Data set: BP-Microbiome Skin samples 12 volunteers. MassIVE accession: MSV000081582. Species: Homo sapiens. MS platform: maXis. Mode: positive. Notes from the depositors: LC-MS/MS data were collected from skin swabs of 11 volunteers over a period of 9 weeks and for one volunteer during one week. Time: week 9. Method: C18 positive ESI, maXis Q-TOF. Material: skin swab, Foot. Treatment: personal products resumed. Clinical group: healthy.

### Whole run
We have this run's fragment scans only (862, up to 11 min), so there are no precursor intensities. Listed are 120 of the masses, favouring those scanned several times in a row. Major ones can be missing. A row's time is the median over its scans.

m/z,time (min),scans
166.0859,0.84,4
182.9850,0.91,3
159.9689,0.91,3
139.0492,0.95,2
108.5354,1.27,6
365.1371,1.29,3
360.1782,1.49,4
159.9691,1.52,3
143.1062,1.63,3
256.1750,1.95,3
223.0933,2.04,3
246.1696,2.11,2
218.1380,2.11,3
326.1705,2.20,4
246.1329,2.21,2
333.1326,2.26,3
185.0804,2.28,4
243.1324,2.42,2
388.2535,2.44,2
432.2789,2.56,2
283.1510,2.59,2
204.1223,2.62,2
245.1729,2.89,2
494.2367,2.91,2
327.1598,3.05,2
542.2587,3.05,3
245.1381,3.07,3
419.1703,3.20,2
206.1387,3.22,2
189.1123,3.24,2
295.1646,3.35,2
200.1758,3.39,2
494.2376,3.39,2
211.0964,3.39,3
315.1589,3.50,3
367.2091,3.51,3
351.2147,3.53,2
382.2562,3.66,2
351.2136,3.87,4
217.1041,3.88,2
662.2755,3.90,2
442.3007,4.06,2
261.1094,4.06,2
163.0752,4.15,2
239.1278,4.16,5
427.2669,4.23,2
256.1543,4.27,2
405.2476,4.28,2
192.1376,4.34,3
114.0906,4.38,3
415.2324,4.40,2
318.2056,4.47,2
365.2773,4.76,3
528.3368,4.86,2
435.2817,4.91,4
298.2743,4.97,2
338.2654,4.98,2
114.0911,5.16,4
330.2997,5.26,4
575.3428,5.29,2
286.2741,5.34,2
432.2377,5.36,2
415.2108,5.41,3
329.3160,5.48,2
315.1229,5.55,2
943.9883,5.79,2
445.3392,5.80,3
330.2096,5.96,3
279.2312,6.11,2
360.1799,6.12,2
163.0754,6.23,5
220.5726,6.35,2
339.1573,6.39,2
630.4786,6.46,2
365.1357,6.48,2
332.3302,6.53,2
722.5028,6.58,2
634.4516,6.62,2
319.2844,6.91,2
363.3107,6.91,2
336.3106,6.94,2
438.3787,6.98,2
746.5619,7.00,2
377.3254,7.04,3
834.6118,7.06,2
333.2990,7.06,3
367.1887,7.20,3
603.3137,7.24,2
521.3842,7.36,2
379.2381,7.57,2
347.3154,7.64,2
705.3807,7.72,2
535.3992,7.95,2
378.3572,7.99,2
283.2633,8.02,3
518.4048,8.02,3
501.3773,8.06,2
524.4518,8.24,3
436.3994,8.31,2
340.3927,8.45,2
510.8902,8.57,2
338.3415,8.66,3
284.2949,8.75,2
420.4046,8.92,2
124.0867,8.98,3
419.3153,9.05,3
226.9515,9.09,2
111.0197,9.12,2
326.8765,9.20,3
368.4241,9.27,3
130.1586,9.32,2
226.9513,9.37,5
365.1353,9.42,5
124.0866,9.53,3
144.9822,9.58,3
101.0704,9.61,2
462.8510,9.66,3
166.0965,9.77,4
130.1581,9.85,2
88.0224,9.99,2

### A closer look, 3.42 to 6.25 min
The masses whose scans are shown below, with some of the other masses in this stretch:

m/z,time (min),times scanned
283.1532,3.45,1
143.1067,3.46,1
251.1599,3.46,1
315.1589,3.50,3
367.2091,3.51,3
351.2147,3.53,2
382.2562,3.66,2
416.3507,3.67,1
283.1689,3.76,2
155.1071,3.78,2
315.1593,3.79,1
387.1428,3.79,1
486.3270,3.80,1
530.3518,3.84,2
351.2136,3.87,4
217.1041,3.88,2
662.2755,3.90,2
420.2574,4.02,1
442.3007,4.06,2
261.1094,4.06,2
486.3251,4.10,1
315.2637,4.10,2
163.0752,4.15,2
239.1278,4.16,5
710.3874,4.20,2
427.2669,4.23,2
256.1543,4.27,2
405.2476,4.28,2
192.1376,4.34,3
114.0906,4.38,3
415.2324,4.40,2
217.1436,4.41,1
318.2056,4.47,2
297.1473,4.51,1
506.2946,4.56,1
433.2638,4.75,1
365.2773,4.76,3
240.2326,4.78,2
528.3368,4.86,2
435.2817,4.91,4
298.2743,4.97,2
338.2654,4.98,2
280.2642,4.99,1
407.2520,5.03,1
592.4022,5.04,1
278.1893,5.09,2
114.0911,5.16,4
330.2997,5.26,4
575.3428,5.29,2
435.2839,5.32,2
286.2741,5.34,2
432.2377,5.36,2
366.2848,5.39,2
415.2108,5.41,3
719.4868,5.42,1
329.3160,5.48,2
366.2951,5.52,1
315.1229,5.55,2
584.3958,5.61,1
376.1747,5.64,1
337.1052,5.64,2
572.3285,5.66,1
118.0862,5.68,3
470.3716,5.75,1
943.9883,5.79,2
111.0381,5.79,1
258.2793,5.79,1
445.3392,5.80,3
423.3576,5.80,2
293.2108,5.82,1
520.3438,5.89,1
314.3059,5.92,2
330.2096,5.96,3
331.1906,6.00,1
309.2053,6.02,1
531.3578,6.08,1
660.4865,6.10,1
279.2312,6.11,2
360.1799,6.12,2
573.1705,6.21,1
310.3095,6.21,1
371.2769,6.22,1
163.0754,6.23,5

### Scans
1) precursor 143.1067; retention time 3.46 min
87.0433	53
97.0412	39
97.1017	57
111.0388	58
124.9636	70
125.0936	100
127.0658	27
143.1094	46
Losses from the precursor: CH2O2 to 97.1017, C4H8 to 87.0433. C8H15O2+; most likely C8H14O2 as [M+H]+. No structure assigned.

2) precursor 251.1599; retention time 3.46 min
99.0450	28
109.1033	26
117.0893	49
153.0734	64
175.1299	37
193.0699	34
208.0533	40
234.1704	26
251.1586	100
Best ion formula, uncertain: C10H23N2O5+. This ion alone may not settle the call. Some main peaks are unassigned, so the spectrum may be mixed.

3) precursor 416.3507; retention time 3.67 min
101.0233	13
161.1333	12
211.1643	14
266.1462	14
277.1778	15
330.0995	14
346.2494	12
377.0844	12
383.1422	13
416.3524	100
Small ions: 161.1333 C12H17+, 101.0233 C4H5O3+.

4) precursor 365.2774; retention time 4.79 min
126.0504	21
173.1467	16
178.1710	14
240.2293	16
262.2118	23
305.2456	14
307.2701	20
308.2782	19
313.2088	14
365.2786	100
Best ion formula, uncertain: C19H38N2NaO3+. This scan alone may not settle the call.

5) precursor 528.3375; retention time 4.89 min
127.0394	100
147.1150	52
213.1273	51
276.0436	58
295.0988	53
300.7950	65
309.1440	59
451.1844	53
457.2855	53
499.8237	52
Best ion formula, uncertain: C24H50NO11+. This scan alone may not settle the call. Some main peaks are unassigned, so the spectrum may be mixed.

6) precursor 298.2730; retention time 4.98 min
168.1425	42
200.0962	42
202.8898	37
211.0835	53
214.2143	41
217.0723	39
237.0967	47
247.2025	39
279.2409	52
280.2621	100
Losses from the precursor: H2O to 280.2621. Best ion formula, uncertain: C18H36NO2+. Some main peaks are unassigned, so the spectrum may be mixed.

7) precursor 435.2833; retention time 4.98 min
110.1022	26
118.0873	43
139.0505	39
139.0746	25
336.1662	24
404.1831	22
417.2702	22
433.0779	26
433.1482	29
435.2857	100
Losses from the precursor: H2O to 417.2702. Small ions: 118.0873 C5H12NO2+.

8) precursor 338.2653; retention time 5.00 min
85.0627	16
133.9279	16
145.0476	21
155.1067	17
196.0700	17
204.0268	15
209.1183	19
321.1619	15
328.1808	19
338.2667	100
Best ion formula, uncertain: C18H37NNaO3+. This ion alone may not settle the call. Some main peaks are unassigned, so the spectrum may be mixed.

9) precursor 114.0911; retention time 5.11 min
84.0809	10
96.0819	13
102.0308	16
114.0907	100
Losses from the precursor: CH2O to 84.0809. C6H12NO+; most likely C6H11NO as [M+H]+. No structure assigned.
Candidates for C6H11NO [M+H]+, with the chance of each:
18% 4-(dimethylamino)buta-2,3-dien-1-ol, CN(C)C=C=CCO
5% (cyclopentylideneamino)methanol, OCN=C1CCCC1
77% other

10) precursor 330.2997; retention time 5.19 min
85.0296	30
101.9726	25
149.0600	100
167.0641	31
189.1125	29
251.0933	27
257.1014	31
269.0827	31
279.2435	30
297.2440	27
Best ion formula, uncertain: C19H40NO3+. Some main peaks are unassigned, so the spectrum may be mixed.

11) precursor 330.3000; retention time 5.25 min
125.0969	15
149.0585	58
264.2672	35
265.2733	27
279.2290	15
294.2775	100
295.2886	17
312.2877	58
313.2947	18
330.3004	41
Losses from the precursor: H2O to 312.2877, 2 H2O to 294.2775. Best ion formula, uncertain: C19H40NO3+.

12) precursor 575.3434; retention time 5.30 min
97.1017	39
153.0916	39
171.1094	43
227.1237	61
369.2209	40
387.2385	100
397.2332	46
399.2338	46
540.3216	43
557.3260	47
The ion is C29H51O11+. This scan alone may not settle the call. Some main peaks are unassigned, so the spectrum may be mixed.

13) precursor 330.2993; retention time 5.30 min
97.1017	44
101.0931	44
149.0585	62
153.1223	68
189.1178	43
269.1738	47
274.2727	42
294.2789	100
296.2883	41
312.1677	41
Losses from the precursor: 2 H2O to 294.2789. Best ion formula, uncertain: C19H40NO3+. Some main peaks are unassigned, so the spectrum may be mixed.

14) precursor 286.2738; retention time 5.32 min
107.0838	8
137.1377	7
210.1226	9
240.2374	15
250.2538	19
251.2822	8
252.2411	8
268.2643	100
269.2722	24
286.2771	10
Losses from the precursor: H2O to 268.2643, 2 H2O to 250.2538. C17H36NO2+; most likely C17H35NO2 as [M+H]+. No structure assigned.

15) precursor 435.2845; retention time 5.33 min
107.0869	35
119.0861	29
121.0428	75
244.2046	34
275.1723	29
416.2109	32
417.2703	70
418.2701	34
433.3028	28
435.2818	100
Best ion formula, uncertain: C24H39N2O5+. This scan alone may not settle the call.

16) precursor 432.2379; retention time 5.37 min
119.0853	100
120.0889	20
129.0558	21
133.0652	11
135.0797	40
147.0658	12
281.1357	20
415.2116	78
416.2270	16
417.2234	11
Losses from the precursor: NH3 to 415.2116. [M+NH4]+ of C24H30O6; a weak lead is Dimethyldibenzylidene sorbitol, Cc1ccc(C2OC3COC(c4ccc(C)c(C)c4)OC3C(C(O)CO)O2)cc1C or something close to it. This scan alone may not settle the call.
Candidates for C24H30O6 [M+NH4]+, with the chance of each:
6% Dimethyldibenzylidene sorbitol, Cc1ccc(C2OC3COC(c4ccc(C)c(C)c4)OC3C(C(O)CO)O2)cc1C
5% CCc1ccc(C2OC3COC(c4ccc(CC)cc4)OC3C(C(O)CO)O2)cc1
4% Cc1ccc(C2OCC(C(O)C(O)C3COC(c4ccc(C)c(C)c4)O3)O2)cc1C
4% Cc1cc(C)cc(C2OC3COC(c4cc(C)cc(C)c4)OC3C(C(O)CO)O2)c1
81% other

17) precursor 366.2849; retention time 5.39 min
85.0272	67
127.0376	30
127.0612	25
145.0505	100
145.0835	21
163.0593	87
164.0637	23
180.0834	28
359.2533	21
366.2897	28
Best ion formula, uncertain: C18H40NO6+.

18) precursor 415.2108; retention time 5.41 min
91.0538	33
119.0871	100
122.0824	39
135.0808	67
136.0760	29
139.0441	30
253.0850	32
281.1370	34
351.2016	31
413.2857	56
Appears at about the same time as scan 16, and the two masses fit one molecule, C24H30O6, as [M+NH4]+ there and [M+H]+ here. The ion is then C24H31O6+.

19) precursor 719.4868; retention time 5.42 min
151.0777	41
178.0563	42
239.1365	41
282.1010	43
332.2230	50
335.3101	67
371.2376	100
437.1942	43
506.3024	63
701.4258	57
Best ion formula, uncertain: C36H72NaO12+. This ion alone may not settle the call. Some main peaks are unassigned, so the spectrum may be mixed.

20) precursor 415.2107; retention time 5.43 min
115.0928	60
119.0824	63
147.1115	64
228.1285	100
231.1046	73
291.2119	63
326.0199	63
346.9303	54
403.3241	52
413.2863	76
Comes out with scan 16, and the two masses fit one molecule, C24H30O6, as [M+NH4]+ there and [M+H]+ here. The ion is then C24H31O6+.

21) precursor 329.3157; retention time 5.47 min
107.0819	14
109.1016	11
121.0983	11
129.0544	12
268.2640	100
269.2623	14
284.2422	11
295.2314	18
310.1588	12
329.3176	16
Assigned ions: 268.2640 C17H34NO+, 121.0983 C4H13N2O2+, 109.1016 C8H13+, 107.0819 C3H11N2O2+. C19H41N2O2+; most likely C19H40N2O2 as [M+H]+. No structure assigned.
Candidates for C19H40N2O2 [M+H]+, with the chance of each:
38% N,N-dimethyl-3-(tetradecanoylamino)propan-1-amine oxide, CCCCCCCCCCCCCC(=O)NCCC[N+](C)(C)[O-]
62% other

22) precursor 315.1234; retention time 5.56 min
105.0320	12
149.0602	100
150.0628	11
Likely Diethylene glycol dibenzoate, O=C(OCCOCCOC(=O)c1ccccc1)c1ccccc1 (C18H18O5, [M+H]+).
Candidates for C18H18O5 [M+H]+, with the chance of each:
84% Diethylene glycol dibenzoate, O=C(OCCOCCOC(=O)c1ccccc1)c1ccccc1
16% other

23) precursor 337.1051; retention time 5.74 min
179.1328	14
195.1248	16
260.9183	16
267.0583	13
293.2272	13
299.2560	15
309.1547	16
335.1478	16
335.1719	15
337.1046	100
Best ion formula, uncertain: C18H18NaO5+. This ion alone may not settle the call. Some main peaks are unassigned, so the spectrum may be mixed.

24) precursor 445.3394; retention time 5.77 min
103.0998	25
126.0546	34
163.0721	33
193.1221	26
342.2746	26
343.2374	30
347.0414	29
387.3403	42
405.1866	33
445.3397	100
Best ion formula, uncertain: C25H46N2NaO3+. This ion alone may not settle the call.

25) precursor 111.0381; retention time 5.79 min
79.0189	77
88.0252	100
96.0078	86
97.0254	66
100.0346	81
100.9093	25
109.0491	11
No confident match or formula.

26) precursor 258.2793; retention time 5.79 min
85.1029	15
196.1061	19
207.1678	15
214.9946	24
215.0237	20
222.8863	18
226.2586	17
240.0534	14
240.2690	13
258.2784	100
Losses from the precursor: H2O to 240.2690. Best ion formula, uncertain: C16H36NO+. This scan alone may not settle the call. Some main peaks are unassigned, so the spectrum may be mixed.

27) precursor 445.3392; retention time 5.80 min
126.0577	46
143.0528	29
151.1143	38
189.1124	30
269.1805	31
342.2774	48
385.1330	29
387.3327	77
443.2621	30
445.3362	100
Best ion formula, uncertain: C25H46N2NaO3+. This ion alone may not settle the call. Some main peaks are unassigned, so the spectrum may be mixed.

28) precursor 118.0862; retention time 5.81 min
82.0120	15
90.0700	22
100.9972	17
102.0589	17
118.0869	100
Best ion formula, uncertain: C5H12NO2+.

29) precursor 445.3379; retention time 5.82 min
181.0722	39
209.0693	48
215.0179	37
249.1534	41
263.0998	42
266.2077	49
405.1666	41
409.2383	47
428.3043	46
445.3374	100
Best ion formula, uncertain: C25H46N2NaO3+. This ion alone may not settle the call.

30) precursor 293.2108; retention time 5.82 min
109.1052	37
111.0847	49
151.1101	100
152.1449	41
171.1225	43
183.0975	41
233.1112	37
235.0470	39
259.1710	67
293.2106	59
Best ion formula, uncertain: C18H29O3+. The call may need more than this one scan. Some main peaks are unassigned, so the spectrum may be mixed.

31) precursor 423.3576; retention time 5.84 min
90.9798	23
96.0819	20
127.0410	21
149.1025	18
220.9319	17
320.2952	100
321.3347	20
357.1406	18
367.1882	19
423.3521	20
Best ion formula, uncertain: C25H47N2O3+. This scan alone may not settle the call. Some main peaks are unassigned, so the spectrum may be mixed.

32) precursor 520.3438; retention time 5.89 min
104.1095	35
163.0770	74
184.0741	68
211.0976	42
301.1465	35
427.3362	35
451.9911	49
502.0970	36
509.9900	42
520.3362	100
The ion is C26H51NO7P+. This scan alone may not settle the call.

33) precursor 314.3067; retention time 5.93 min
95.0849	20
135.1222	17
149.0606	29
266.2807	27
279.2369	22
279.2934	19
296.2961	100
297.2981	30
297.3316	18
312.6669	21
Losses from the precursor: H2O to 296.2961. Assigned ions: 296.2961 C19H38NO+, 95.0849 C7H11+. Best ion formula, uncertain: C19H40NO2+.

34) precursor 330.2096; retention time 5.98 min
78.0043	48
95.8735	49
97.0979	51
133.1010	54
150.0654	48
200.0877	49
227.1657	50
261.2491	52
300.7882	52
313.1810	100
Losses from the precursor: NH3 to 313.1810.

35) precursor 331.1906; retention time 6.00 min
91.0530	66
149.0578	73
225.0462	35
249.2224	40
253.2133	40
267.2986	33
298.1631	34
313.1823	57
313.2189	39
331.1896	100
Best ion formula, uncertain: C18H28NaO4+. This ion alone may not settle the call. Some main peaks are unassigned, so the spectrum may be mixed.

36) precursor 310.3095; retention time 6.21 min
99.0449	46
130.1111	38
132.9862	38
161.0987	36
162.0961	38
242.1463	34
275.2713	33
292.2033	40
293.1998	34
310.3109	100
Losses from the precursor: H2O + NH3 to 275.2713. Best ion formula, uncertain: C20H40NO+. This ion alone may not settle the call. Some main peaks are unassigned, so the spectrum may be mixed.

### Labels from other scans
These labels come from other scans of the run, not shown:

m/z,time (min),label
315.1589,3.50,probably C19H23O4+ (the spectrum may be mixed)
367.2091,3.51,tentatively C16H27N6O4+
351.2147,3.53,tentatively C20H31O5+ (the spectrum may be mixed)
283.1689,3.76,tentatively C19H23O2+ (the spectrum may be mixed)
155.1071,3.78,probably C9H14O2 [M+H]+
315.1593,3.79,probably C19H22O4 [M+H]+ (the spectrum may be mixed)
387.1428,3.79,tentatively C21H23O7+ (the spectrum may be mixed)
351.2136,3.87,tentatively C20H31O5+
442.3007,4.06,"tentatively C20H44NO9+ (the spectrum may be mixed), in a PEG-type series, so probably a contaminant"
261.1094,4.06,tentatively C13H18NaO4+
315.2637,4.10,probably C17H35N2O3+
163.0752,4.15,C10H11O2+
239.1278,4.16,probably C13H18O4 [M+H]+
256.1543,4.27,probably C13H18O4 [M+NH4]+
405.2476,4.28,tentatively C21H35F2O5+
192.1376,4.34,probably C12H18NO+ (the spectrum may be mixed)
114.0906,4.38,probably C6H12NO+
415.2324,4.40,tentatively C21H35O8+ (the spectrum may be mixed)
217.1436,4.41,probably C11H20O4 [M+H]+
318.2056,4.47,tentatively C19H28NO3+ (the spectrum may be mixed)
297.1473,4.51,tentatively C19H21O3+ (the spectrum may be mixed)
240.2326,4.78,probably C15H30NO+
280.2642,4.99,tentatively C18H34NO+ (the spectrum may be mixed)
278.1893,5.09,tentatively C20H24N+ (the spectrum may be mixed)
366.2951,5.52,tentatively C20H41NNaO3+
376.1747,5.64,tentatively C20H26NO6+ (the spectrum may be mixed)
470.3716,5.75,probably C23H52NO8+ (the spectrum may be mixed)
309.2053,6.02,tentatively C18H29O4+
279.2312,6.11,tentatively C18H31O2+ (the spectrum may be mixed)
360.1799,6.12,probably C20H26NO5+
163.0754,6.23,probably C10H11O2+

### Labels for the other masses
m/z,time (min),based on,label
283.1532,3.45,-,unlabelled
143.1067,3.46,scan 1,probably C8H14O2 [M+H]+
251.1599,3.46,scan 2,tentatively C10H23N2O5+ (the spectrum may be mixed)
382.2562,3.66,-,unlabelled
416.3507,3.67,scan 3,unlabelled
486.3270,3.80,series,"likely an ethoxylated polymer, in a series with steps of C2H4O"
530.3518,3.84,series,"likely an ethoxylated polymer, in a series with steps of C2H4O"
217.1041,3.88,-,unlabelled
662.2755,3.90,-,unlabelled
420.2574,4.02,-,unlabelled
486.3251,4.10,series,"likely an ethoxylated polymer, in a series with steps of C2H4O"
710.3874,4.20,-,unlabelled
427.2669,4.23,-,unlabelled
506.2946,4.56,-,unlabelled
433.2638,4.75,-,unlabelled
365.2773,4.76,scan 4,tentatively C19H38N2NaO3+
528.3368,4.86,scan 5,tentatively C24H50NO11+ (the spectrum may be mixed)
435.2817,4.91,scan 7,unlabelled
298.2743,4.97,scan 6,tentatively C18H36NO2+ (the spectrum may be mixed)
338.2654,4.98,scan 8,tentatively C18H37NNaO3+ (the spectrum may be mixed)
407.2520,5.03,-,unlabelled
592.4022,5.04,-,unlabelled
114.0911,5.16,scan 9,probably C6H11NO [M+H]+
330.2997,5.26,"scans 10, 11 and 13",tentatively C19H40NO3+ (the spectrum may be mixed)
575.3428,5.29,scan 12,probably C29H51O11+ (the spectrum may be mixed)
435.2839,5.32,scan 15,tentatively C24H39N2O5+
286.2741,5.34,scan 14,probably C17H35NO2 [M+H]+
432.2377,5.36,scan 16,"tentatively Dimethyldibenzylidene sorbitol or an isomer, C24H30O6 [M+NH4]+"
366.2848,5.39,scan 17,tentatively C18H40NO6+
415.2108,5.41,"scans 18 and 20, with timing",probably [M+H]+ of the molecule that gives 432.2377 (tentatively Dimethyldibenzylidene sorbitol or an isomer)
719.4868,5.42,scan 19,tentatively C36H72NaO12+ (the spectrum may be mixed)
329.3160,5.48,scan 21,probably C19H40N2O2 [M+H]+
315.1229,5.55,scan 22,"likely Diethylene glycol dibenzoate, C18H18O5 [M+H]+, usually a lab contaminant"
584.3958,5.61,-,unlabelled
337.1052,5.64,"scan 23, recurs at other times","tentatively C18H18NaO5+ (the spectrum may be mixed) (perhaps background, or a peak's tail)"
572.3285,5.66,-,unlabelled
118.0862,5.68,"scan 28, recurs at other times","tentatively C5H12NO2+ (perhaps background, or a peak's tail)"
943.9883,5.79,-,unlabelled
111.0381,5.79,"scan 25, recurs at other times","unlabelled (perhaps background, or a peak's tail)"
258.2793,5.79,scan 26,tentatively C16H36NO+ (the spectrum may be mixed)
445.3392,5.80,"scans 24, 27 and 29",tentatively C25H46N2NaO3+
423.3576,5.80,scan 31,tentatively C25H47N2O3+ (the spectrum may be mixed)
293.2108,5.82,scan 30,tentatively C18H29O3+ (the spectrum may be mixed)
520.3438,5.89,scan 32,probably C26H51NO7P+
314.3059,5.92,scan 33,tentatively C19H40NO2+
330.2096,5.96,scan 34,unlabelled
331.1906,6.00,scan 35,tentatively C18H28NaO4+ (the spectrum may be mixed)
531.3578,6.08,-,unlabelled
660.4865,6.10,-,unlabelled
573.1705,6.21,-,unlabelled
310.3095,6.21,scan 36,tentatively C20H40NO+ (the spectrum may be mixed)
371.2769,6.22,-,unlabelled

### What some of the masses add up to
- At 5.36 min, 2 masses probably come from one molecule, tentatively Dimethyldibenzylidene sorbitol or an isomer (C24H30O6): 432.2377 [M+NH4]+ and 415.2108 [M+H]+.